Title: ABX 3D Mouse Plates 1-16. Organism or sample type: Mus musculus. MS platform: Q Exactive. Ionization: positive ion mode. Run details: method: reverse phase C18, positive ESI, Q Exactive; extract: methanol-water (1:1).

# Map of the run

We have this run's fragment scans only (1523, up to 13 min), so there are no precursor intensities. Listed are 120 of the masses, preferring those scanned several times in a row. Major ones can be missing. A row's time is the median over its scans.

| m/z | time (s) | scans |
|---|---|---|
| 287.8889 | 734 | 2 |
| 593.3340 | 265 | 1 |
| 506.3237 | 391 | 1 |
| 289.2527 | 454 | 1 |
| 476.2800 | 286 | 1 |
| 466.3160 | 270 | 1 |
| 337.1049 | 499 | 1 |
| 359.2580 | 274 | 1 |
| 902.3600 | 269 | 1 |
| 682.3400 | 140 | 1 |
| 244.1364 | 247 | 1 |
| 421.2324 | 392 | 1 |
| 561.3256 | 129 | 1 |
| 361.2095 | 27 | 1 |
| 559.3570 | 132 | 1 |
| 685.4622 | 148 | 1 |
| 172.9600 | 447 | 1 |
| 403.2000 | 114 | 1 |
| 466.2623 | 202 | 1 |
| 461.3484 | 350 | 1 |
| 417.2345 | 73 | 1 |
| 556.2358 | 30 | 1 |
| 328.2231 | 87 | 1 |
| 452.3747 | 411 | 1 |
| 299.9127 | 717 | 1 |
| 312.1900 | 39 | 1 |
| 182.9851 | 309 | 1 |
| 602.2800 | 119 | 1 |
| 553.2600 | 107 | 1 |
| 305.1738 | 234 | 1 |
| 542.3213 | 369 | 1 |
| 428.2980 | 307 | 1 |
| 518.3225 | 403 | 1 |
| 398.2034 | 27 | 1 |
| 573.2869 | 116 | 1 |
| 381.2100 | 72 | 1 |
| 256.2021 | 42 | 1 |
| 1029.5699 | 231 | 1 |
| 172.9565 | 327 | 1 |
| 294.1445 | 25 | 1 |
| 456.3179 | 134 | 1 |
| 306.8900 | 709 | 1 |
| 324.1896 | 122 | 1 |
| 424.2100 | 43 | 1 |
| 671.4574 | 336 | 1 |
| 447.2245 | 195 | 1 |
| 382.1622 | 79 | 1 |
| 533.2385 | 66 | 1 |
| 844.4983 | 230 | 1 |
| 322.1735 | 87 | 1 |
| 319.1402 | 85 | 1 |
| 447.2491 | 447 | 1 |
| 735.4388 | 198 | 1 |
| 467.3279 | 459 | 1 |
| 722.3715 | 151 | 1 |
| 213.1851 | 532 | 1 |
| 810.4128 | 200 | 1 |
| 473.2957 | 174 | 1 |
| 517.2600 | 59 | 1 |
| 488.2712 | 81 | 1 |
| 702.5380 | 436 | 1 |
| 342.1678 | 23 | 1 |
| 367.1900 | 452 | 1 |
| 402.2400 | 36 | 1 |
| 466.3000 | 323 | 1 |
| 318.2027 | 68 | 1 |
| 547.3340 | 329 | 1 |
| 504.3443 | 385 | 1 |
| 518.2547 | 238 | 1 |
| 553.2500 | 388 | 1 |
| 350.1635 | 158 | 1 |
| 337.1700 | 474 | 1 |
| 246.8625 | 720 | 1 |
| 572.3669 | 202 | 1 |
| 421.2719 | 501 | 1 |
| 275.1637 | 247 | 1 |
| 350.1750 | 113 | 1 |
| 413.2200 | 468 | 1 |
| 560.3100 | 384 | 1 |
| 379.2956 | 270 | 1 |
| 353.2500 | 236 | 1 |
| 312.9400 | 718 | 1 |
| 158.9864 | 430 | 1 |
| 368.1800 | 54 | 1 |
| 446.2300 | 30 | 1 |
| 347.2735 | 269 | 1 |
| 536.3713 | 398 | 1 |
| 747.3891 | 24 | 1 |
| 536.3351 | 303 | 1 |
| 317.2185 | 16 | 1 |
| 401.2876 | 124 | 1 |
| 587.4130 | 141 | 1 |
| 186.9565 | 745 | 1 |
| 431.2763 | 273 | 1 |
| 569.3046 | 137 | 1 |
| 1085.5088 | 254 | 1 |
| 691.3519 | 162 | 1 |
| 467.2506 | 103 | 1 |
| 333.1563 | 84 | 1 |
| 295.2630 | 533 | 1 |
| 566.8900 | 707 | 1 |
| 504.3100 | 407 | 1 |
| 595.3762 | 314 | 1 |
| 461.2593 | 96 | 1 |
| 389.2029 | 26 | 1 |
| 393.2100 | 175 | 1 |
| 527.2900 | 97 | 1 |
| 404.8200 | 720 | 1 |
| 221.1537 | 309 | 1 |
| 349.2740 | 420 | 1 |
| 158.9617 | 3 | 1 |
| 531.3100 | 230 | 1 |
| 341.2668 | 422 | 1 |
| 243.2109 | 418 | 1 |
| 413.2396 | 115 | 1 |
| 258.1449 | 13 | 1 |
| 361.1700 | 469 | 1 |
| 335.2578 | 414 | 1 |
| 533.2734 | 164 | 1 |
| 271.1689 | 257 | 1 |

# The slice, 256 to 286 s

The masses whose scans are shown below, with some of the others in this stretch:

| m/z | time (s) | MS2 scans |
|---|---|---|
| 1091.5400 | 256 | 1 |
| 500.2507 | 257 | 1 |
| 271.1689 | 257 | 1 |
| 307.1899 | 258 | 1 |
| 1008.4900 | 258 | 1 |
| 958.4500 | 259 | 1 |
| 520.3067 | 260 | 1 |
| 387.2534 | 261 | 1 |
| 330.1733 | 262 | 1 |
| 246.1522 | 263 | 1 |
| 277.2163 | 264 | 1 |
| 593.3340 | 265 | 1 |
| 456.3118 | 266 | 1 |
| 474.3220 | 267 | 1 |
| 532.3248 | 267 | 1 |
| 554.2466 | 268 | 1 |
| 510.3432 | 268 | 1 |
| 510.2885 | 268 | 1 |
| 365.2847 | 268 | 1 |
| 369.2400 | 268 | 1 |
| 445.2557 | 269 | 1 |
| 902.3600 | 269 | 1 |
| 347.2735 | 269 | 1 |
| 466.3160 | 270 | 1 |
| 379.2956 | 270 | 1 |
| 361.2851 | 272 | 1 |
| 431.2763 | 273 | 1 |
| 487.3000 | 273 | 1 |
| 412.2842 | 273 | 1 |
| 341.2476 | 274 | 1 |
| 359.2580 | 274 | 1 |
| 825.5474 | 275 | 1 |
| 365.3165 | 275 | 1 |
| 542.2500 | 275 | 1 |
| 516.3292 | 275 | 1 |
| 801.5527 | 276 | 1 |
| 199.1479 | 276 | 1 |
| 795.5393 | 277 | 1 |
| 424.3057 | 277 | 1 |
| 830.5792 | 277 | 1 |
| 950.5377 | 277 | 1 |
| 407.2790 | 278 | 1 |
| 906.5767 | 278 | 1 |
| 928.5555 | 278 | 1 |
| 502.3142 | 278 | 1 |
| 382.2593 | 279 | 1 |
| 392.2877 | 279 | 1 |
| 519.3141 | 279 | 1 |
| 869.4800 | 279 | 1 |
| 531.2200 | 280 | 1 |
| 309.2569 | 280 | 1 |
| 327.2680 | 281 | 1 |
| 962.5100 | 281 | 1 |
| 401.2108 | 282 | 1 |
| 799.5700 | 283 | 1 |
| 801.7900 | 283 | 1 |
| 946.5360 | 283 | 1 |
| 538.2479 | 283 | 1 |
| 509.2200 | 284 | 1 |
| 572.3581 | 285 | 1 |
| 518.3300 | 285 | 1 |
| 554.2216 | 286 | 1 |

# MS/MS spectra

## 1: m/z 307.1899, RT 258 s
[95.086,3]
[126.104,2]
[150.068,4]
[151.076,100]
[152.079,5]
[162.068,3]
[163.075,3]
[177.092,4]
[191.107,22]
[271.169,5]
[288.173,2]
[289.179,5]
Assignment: Composition C18H27O4+; not identified further. Estimated probability 1.00.
Annotated peaks: 151.076 C9H11O2+ (loss of C9H16O2); 177.092 C11H13O2+ (loss of C7H14O2); 191.107 C12H15O2+ (loss of C6H12O2); 271.169 C18H23O2+ (loss of 2 H2O); 289.179 C18H25O3+ (loss of H2O)

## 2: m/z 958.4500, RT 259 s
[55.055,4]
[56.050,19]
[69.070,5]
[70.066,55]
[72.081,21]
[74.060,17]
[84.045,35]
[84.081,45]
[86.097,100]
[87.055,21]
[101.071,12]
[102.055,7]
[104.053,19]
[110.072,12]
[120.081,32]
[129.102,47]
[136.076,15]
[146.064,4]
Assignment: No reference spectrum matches. No formula scored well. By mass alone: 136.076 C8H10NO+, 120.081 C8H10N+, 110.072 C5H8N3+, 102.055 C4H8NO2+, 101.071 C4H9N2O+, 87.055 C3H7N2O+, 86.097 C5H12N+, 84.081 C5H10N+, 84.045 C4H6NO+, 74.060 C3H8NO+, 72.081 C4H10N+, 70.066 C4H8N+, 56.050 C3H6N+. Commonly read as 120.081 (phenylalanine immonium), 86.097 (leucine or isoleucine immonium), 84.081 (lysine or pipecolate immonium), though other structures fit.

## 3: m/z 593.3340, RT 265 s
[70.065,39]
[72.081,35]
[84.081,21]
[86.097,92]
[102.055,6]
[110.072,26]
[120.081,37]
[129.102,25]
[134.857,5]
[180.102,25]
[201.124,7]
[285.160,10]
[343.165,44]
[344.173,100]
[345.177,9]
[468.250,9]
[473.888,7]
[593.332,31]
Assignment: Tentative composition C33H45N4O6+. This scan alone may not settle the call. Estimated probability 0.84.
Possible structures for C33H44N4O6 [M+H]+ (probability): CCC1=C(C)C(Cc2[nH]c(C=C3N=C(CC4NC(=O)C(C)C4CC)C(C)=C3CCC(=O)O)c(CCC(=O)O)c2C)NC1=O (in silico) (11%); not listed (89%)
Annotated peaks: 70.065 C4H8N+; 72.081 C4H10N+; 84.081 C5H10N+; 86.097 C5H12N+; 102.055 C4H8NO2+; 110.072 C5H8N3+; 120.081 C8H10N+; 180.102 C10H14NO2+; 201.124 C9H17N2O3+; 285.160 C17H21N2O2+; 343.165 C19H23N2O4+; 344.173 C19H24N2O4+•; 468.250 C26H34N3O5+ (loss of C7H11NO); 593.332 precursor

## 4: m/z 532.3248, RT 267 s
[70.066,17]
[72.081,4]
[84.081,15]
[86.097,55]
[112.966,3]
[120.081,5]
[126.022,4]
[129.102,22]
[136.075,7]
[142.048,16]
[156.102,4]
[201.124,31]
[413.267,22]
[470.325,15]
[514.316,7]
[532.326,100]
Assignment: Ion C28H47NNaO7+, likely [M+Na]+ of C28H47NO7; structure open. Estimated probability 0.97.
Possible structures for C28H47NO7 [M+Na]+ (probability): CC(O)C(NC(=O)CCC(C)C1C(O)CC2C3C(O)CC4CC(O)CCC4(C)C3CCC21C)C(=O)O (in silico) (7%); Thr-CA, CC(O)C(NC(=O)CCC(C)C1CCC2C3C(O)CC4CC(O)CCC4(C)C3CC(O)C12C)C(=O)O (6%); not listed (87%)
Annotated peaks: 70.066 C4H8N+; 72.081 C4H10N+; 84.081 C5H10N+; 86.097 C5H12N+; 120.081 C8H10N+; 136.075 C8H10NO+; 142.048 C4H9NNaO3+; 156.102 C8H14NO2+; 413.267 C24H38NaO4+ (loss of C4H9NO3); 470.325 C27H45NNaO4+ (loss of CH2O3); 514.316 C28H45NNaO6+ (loss of H2O); 532.326 precursor

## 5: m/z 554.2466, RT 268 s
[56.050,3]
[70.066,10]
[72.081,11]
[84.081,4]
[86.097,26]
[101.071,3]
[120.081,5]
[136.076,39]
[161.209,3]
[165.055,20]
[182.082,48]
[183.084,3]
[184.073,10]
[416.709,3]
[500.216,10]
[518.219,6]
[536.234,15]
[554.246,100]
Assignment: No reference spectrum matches. Formula candidates: C23H40NO14+, score 0.77; C24H36N5O10+, score 0.08. If right, neutral C23H39NO14, [M+H]+. Under C23H40NO14+: fragment formulas: 536.234 C23H38NO13+, 500.216 C23H34NO11+, 182.082 C9H12NO3+, 165.055 C9H9O3+, 136.076 C8H10NO+, 120.081 C8H10N+, 86.097 C5H12N+, 84.081 C5H10N+, 72.081 C4H10N+, 70.066 C4H8N+, 56.050 C3H6N+. Precursor loses 3 H2O to 500.216.

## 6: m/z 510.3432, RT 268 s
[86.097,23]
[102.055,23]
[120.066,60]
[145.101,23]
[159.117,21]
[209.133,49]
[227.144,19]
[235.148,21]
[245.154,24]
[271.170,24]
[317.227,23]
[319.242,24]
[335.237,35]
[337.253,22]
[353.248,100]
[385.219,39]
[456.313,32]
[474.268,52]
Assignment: Elutes with scan 4, and the two masses fit one molecule, C28H47NO7, as [M+Na]+ there and [M+H]+ here. That would make the ion C28H48NO7+.
Annotated peaks: 86.097 C5H12N+; 102.055 C4H8NO2+; 120.066 C4H10NO3+; 145.101 C11H13+; 159.117 C12H15+; 209.133 C16H17+; 227.144 C16H19O+; 235.148 C18H19+; 245.154 C16H21O2+; 271.170 C18H23O2+; 456.313 C28H42NO4+ (loss of 3 H2O)

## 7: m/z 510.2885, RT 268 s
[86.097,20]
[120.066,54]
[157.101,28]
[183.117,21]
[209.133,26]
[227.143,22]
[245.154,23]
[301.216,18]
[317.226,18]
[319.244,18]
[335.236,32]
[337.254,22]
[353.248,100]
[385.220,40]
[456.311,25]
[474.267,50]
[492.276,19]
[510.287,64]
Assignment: Level 4: C27H44NO6S+.
Annotated peaks: 86.097 C5H12N+; 120.066 C4H10NO3+; 157.101 C12H13+; 183.117 C14H15+; 209.133 C16H17+; 227.143 C16H19O+; 245.154 C16H21O2+; 301.216 C20H29O2+; 317.226 C24H29+; 319.244 C24H31+; 335.236 C24H31O+; 337.254 C24H33O+; 353.248 C24H33O2+; 385.220 C24H33O2S+; 474.267 C27H40NO4S+ (loss of 2 H2O); 510.287 precursor

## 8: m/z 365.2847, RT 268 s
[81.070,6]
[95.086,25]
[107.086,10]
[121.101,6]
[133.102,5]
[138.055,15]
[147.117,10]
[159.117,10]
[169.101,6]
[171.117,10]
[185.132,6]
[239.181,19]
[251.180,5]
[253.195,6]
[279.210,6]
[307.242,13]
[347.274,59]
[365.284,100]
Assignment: Tentative composition C26H37O+. This scan alone may not settle the call. Estimated probability 0.86.
Possible structures for C26H36O [M+H]+ (probability): Cc1ccc(CC2CCC3C2CCC2C3CC=C3CC(O)CCC32C)cc1 (11%); C=CC(=CC=CC)C1=CCC2C3CC=C4CC(O)CCC4(C)C3CCC12C (5%); C=CC=CC(=CC)C1=CCC2C3CC=C4CC(O)CCC4(C)C3CCC12C (5%); not listed (79%)
Annotated peaks: 81.070 C6H9+; 95.086 C7H11+; 107.086 C8H11+; 121.101 C9H13+; 133.102 C10H13+; 147.117 C11H15+; 159.117 C12H15+; 169.101 C13H13+ (loss of C13H24O); 171.117 C13H15+ (loss of C13H22O); 185.132 C14H17+ (loss of C12H20O); 239.181 C18H23+ (loss of C8H14O); 251.180 C19H23+ (loss of C7H14O); 253.195 C19H25+ (loss of C7H12O); 279.210 C21H27+ (loss of C5H10O); 307.242 C23H31+ (loss of C3H6O); 347.274 C26H35+ (loss of H2O); 365.284 precursor

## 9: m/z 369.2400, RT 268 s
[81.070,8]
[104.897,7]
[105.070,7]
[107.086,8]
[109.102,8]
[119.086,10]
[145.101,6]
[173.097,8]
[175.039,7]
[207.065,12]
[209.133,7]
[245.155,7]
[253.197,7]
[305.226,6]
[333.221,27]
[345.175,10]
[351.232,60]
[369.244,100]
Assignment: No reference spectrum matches. No formula scored well. By mass alone: 145.101 C11H13+, 119.086 C9H11+, 109.102 C8H13+, 107.086 C8H11+, 105.070 C8H9+, 81.070 C6H9+.

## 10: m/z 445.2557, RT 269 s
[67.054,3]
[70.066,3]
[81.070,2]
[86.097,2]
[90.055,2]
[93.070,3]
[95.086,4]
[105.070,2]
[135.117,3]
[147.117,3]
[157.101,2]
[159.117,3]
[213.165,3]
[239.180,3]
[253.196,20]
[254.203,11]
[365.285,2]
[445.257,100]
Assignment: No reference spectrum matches. No formula scored well. By mass alone: 159.117 C12H15+, 157.101 C12H13+, 147.117 C11H15+, 135.117 C10H15+, 105.070 C8H9+, 95.086 C7H11+, 93.070 C7H9+, 90.055 C3H8NO2+, 86.097 C5H12N+, 81.070 C6H9+, 70.066 C4H8N+, 67.054 C5H7+.

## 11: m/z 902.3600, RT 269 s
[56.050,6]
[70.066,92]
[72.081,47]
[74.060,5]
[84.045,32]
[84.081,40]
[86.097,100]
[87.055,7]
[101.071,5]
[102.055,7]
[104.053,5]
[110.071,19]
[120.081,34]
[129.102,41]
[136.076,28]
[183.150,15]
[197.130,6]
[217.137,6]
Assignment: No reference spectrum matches. No formula scored well. By mass alone: 136.076 C8H10NO+, 120.081 C8H10N+, 110.071 C5H8N3+, 102.055 C4H8NO2+, 101.071 C4H9N2O+, 87.055 C3H7N2O+, 86.097 C5H12N+, 84.081 C5H10N+, 84.045 C4H6NO+, 74.060 C3H8NO+, 72.081 C4H10N+, 70.066 C4H8N+, 56.050 C3H6N+. Commonly read as 136.076 (tyrosine immonium), 120.081 (phenylalanine immonium), 110.071 (histidine immonium), though other structures fit.

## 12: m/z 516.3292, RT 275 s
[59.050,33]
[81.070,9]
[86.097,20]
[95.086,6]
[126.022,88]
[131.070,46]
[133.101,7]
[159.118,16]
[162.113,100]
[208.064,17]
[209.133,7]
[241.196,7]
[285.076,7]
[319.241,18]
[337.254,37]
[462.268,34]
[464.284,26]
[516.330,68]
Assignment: Ion C28H47NNaO6+, likely [M+Na]+ of C28H47NO6; structure open. Estimated probability 0.86. Likely class: Steroids and steroid derivatives. This ion alone may not settle the call.
Annotated peaks: 59.050 C3H7O+; 81.070 C6H9+; 86.097 C5H12N+; 95.086 C7H11+; 131.070 C6H11O3+; 133.101 C10H13+; 159.118 C12H15+; 162.113 C7H16NO3+; 209.133 C16H17+; 241.196 C18H25+; 516.330 precursor

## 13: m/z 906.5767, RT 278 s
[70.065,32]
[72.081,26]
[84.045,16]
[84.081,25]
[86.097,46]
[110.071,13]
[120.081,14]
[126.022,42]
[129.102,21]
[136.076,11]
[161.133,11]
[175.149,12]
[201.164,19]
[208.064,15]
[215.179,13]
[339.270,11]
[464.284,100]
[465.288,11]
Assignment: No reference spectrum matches. No formula scored well. By mass alone: 161.133 C12H17+, 136.076 C8H10NO+, 120.081 C8H10N+, 110.071 C5H8N3+, 86.097 C5H12N+, 84.081 C5H10N+, 84.045 C4H6NO+, 72.081 C4H10N+, 70.065 C4H8N+. Commonly read as 86.097 (leucine or isoleucine immonium), 84.081 (lysine or pipecolate immonium), 84.045 (glutamate or glutamine fragment), though other structures fit.

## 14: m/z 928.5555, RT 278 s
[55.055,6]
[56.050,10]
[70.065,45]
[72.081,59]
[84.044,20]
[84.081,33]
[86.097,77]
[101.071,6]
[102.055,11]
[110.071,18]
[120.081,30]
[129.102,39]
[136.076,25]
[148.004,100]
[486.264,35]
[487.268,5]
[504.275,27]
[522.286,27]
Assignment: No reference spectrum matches. No formula scored well. By mass alone: 136.076 C8H10NO+, 120.081 C8H10N+, 110.071 C5H8N3+, 102.055 C4H8NO2+, 101.071 C4H9N2O+, 86.097 C5H12N+, 84.081 C5H10N+, 84.044 C4H6NO+, 72.081 C4H10N+, 70.065 C4H8N+, 56.050 C3H6N+, 55.055 C4H7+. Commonly read as 136.076 (tyrosine immonium), 120.081 (phenylalanine immonium), 110.071 (histidine immonium), though other structures fit.

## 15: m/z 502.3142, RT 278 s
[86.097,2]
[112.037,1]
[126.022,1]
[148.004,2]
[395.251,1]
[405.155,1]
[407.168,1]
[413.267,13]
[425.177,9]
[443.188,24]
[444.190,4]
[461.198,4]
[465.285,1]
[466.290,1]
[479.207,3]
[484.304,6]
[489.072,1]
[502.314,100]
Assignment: Tentative composition C27H45NNaO6+. This scan alone may not settle the call.

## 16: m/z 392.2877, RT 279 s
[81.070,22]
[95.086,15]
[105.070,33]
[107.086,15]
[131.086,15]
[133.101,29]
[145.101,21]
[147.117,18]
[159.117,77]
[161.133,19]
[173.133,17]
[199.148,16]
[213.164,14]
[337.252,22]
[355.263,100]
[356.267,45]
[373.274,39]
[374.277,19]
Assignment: Likely cholic acid, CC(CCC(=O)O)C1CCC2C3C(O)CC4CC(O)CCC4(C)C3CC(O)C12C or a close isomer (C24H40O5, [M+H-H2O]+). Estimated probability 0.78. Likely class: Steroids and steroid derivatives. What was isolated is the M+1 isotope of that ion.

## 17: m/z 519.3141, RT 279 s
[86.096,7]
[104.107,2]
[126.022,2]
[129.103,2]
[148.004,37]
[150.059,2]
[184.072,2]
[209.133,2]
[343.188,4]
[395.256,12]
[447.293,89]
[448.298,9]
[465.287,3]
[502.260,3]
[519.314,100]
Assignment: Ion C24H48NaO10+, likely [M+Na]+ of C24H48O10; structure open. This ion alone may not settle the call. Estimated probability 0.77.
Annotated peaks: 447.293 C21H44NaO8+ (loss of C3H4O2); 519.314 precursor

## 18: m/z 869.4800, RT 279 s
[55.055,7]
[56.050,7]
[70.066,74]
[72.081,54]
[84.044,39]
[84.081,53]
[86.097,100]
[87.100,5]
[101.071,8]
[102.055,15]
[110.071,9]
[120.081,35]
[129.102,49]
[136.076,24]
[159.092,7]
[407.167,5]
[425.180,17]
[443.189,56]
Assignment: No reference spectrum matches. No formula scored well. By mass alone: 159.092 C10H11N2+, 136.076 C8H10NO+, 120.081 C8H10N+, 110.071 C5H8N3+, 102.055 C4H8NO2+, 101.071 C4H9N2O+, 86.097 C5H12N+, 84.081 C5H10N+, 84.044 C4H6NO+, 72.081 C4H10N+, 70.066 C4H8N+, 56.050 C3H6N+, 55.055 C4H7+. Commonly read as 136.076 (tyrosine immonium), 120.081 (phenylalanine immonium), 86.097 (leucine or isoleucine immonium), though other structures fit.

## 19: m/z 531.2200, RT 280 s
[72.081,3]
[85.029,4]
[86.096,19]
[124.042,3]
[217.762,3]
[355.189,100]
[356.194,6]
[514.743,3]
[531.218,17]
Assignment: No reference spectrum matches. No formula scored well. Precursor loses C6H8O6 to 355.189. By mass alone: 86.096 C5H12N+. Commonly read as 86.096 (leucine or isoleucine immonium), though other structures fit.

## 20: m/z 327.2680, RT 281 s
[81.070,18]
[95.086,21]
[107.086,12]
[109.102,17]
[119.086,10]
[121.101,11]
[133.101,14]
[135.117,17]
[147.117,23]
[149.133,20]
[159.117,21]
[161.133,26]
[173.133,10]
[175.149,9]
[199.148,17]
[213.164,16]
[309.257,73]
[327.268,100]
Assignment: Level 3: related to the [M+H-2H2O]+ ion of Lithocholic acid, CC(CCC(=O)O)C1CCC2C3CCC4CC(O)CCC4(C)C3CCC12C, with -CH2 (-14.0157 Da). That gives C23H35O+. Treat the relationship as a lead only.
Annotated peaks: 81.070 C6H9+; 95.086 C7H11+; 107.086 C8H11+; 109.102 C8H13+; 119.086 C9H11+; 121.101 C9H13+; 133.101 C10H13+ (loss of C13H22O); 135.117 C10H15+ (loss of C13H20O); 147.117 C11H15+ (loss of C12H20O); 149.133 C11H17+ (loss of C12H18O); 159.117 C12H15+ (loss of C11H20O); 161.133 C12H17+ (loss of C11H18O); 173.133 C13H17+ (loss of C10H18O); 175.149 C13H19+ (loss of C10H16O); 199.148 C15H19+ (loss of C8H16O); 213.164 C16H21+ (loss of C7H14O); 309.257 C23H33+ (loss of H2O); 327.268 precursor

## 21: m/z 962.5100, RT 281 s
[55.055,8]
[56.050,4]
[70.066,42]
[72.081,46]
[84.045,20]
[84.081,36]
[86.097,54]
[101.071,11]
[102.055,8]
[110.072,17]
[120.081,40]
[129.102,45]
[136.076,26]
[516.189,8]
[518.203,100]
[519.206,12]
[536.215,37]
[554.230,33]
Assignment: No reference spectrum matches. No formula scored well. By mass alone: 136.076 C8H10NO+, 120.081 C8H10N+, 110.072 C5H8N3+, 102.055 C4H8NO2+, 101.071 C4H9N2O+, 86.097 C5H12N+, 84.081 C5H10N+, 84.045 C4H6NO+, 72.081 C4H10N+, 70.066 C4H8N+, 55.055 C4H7+. Commonly read as 136.076 (tyrosine immonium), 120.081 (phenylalanine immonium), 110.072 (histidine immonium), though other structures fit.

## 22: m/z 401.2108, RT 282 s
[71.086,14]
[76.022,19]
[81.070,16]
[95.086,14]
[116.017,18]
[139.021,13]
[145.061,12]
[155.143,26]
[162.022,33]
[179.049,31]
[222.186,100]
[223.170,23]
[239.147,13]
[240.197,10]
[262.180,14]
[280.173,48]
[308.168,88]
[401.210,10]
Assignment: Ion C19H33N2O5S+, likely [M+H]+ of C19H32N2O5S; structure open. Estimated probability 0.80.
Annotated peaks: 71.086 C5H11+; 76.022 C2H6NS+; 81.070 C6H9+; 95.086 C7H11+; 116.017 C4H6NOS+; 139.021 C7H7OS+; 145.061 C5H9N2O3+; 155.143 C10H19O+; 162.022 C5H8NO3S+; 222.186 C14H24NO+ (loss of C5H9NO4S); 223.170 C14H23O2+ (loss of C5H10N2O3S); 239.147 C14H23OS+ (loss of C5H10N2O4); 240.197 C14H26NO2+ (loss of C5H7NO3S); 262.180 C16H24NO2+ (loss of C3H9NO3S); 280.173 C16H26NOS+ (loss of C3H7NO4); 308.168 C17H26NO2S+ (loss of C2H7NO3); 401.210 precursor

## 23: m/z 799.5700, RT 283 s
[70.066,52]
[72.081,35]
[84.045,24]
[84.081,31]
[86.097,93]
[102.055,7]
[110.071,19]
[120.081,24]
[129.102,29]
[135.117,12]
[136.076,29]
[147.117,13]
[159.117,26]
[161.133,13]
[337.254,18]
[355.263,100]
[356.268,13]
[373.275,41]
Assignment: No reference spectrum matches. No formula scored well. By mass alone: 161.133 C12H17+, 159.117 C12H15+, 147.117 C11H15+, 136.076 C8H10NO+, 135.117 C10H15+, 120.081 C8H10N+, 110.071 C5H8N3+, 102.055 C4H8NO2+, 86.097 C5H12N+, 84.081 C5H10N+, 84.045 C4H6NO+, 72.081 C4H10N+, 70.066 C4H8N+. Commonly read as 136.076 (tyrosine immonium), 120.081 (phenylalanine immonium), 110.071 (histidine immonium), though other structures fit.

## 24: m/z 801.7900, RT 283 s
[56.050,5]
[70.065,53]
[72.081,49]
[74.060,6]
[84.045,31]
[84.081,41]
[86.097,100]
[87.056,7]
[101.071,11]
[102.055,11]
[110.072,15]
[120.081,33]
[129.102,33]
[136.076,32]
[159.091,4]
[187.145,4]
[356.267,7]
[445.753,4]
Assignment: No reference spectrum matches. No formula scored well. By mass alone: 136.076 C8H10NO+, 120.081 C8H10N+, 110.072 C5H8N3+, 102.055 C4H8NO2+, 101.071 C4H9N2O+, 87.056 C3H7N2O+, 86.097 C5H12N+, 84.081 C5H10N+, 84.045 C4H6NO+, 74.060 C3H8NO+, 72.081 C4H10N+, 70.065 C4H8N+. Commonly read as 136.076 (tyrosine immonium), 120.081 (phenylalanine immonium), 110.072 (histidine immonium), though other structures fit.

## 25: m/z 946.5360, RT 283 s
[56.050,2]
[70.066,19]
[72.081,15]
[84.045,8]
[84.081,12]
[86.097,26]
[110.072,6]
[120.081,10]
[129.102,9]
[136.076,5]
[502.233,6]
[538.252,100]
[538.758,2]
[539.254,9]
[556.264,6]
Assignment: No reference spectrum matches. No formula scored well. By mass alone: 136.076 C8H10NO+, 120.081 C8H10N+, 110.072 C5H8N3+, 86.097 C5H12N+, 84.081 C5H10N+, 84.045 C4H6NO+, 72.081 C4H10N+, 70.066 C4H8N+. Commonly read as 86.097 (leucine or isoleucine immonium), 70.066 (proline immonium), though other structures fit.

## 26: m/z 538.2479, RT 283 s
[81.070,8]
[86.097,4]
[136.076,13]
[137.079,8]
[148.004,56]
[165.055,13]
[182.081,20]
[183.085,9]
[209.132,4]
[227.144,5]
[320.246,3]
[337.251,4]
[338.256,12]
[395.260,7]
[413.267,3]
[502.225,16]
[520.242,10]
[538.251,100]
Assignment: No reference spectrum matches. No formula scored well. Precursor loses 2 H2O to 502.225. By mass alone: 86.097 C5H12N+, 81.070 C6H9+.

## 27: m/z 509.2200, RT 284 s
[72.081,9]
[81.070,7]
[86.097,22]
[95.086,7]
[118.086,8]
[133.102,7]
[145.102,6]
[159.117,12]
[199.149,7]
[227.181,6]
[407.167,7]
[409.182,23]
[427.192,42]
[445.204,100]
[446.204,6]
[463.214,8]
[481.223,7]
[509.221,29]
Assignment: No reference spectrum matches. Formula candidates: C30H29N4O4+, score 0.08. Precursor loses CH2O2 + H2O to 445.204. By mass alone: 159.117 C12H15+, 145.102 C11H13+, 133.102 C10H13+, 118.086 C5H12NO2+, 95.086 C7H11+, 86.097 C5H12N+, 81.070 C6H9+, 72.081 C4H10N+. Commonly read as 86.097 (leucine or isoleucine immonium), though other structures fit.

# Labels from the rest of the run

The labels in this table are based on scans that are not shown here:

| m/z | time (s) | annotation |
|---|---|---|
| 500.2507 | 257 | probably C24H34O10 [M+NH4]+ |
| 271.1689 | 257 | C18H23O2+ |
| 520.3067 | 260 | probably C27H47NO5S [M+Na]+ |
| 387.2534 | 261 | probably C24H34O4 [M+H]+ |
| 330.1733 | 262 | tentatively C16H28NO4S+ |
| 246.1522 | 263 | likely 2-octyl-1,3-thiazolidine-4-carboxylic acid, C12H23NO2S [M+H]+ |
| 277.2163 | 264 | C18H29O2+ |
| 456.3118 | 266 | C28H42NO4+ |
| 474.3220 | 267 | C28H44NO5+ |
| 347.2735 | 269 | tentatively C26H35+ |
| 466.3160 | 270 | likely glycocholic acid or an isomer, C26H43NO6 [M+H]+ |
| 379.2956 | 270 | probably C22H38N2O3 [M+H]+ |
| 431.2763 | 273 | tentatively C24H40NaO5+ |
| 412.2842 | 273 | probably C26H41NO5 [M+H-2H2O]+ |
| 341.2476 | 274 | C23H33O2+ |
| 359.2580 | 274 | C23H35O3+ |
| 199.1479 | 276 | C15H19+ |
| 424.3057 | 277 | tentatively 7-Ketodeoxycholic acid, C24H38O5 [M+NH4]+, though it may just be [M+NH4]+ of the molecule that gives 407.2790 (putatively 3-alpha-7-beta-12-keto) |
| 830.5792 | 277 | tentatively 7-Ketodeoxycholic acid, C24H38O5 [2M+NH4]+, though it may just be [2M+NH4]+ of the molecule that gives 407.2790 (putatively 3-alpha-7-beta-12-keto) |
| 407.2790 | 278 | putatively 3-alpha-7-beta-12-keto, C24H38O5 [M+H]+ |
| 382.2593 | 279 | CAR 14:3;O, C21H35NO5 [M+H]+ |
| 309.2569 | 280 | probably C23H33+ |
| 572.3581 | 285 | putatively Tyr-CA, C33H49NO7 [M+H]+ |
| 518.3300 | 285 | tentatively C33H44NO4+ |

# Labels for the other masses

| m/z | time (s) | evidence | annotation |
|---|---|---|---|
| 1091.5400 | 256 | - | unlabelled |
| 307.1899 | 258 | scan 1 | C18H27O4+ |
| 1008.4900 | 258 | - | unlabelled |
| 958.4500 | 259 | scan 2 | unlabelled |
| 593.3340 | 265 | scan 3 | tentatively C33H45N4O6+ |
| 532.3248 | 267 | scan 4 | probably C28H47NO7 [M+Na]+ |
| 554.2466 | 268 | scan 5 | unlabelled |
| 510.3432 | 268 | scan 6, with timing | probably [M+H]+ of the molecule that gives 532.3248 (C28H47NO7) |
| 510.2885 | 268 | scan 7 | C27H44NO6S+ |
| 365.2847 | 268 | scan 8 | tentatively C26H37O+ |
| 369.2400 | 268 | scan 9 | unlabelled |
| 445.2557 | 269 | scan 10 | unlabelled |
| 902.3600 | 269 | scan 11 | unlabelled |
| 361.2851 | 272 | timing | probably [M+H-H2O]+ of the molecule that gives 379.2956 (C22H38N2O3) |
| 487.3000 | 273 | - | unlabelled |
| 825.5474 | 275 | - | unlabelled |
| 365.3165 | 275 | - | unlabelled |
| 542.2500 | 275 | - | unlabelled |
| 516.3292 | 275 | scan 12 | probably C28H47NO6 [M+Na]+ |
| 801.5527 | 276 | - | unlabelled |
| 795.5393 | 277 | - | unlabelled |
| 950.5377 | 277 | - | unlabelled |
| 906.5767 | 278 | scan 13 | unlabelled |
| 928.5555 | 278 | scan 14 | unlabelled |
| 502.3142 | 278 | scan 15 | tentatively C27H45NNaO6+ |
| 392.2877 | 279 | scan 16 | perhaps an isotope peak of C24H39O4+ |
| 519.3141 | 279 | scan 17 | probably C24H48O10 [M+Na]+ |
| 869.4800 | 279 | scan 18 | unlabelled |
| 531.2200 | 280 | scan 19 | unlabelled |
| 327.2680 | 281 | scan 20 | C23H35O+ |
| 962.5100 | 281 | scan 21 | unlabelled |
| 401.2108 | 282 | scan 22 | probably C19H32N2O5S [M+H]+ |
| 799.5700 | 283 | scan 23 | unlabelled |
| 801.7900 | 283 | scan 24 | unlabelled |
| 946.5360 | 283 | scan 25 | unlabelled |
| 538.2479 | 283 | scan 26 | unlabelled |
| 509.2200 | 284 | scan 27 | unlabelled |
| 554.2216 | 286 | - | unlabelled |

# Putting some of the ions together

- At 267 s, 2 masses probably come from one molecule, C28H47NO7: 532.3248 [M+Na]+ and 510.3432 [M+H]+.
- At 270 s, 2 masses probably come from one molecule, C22H38N2O3: 379.2956 [M+H]+ and 361.2851 [M+H-H2O]+.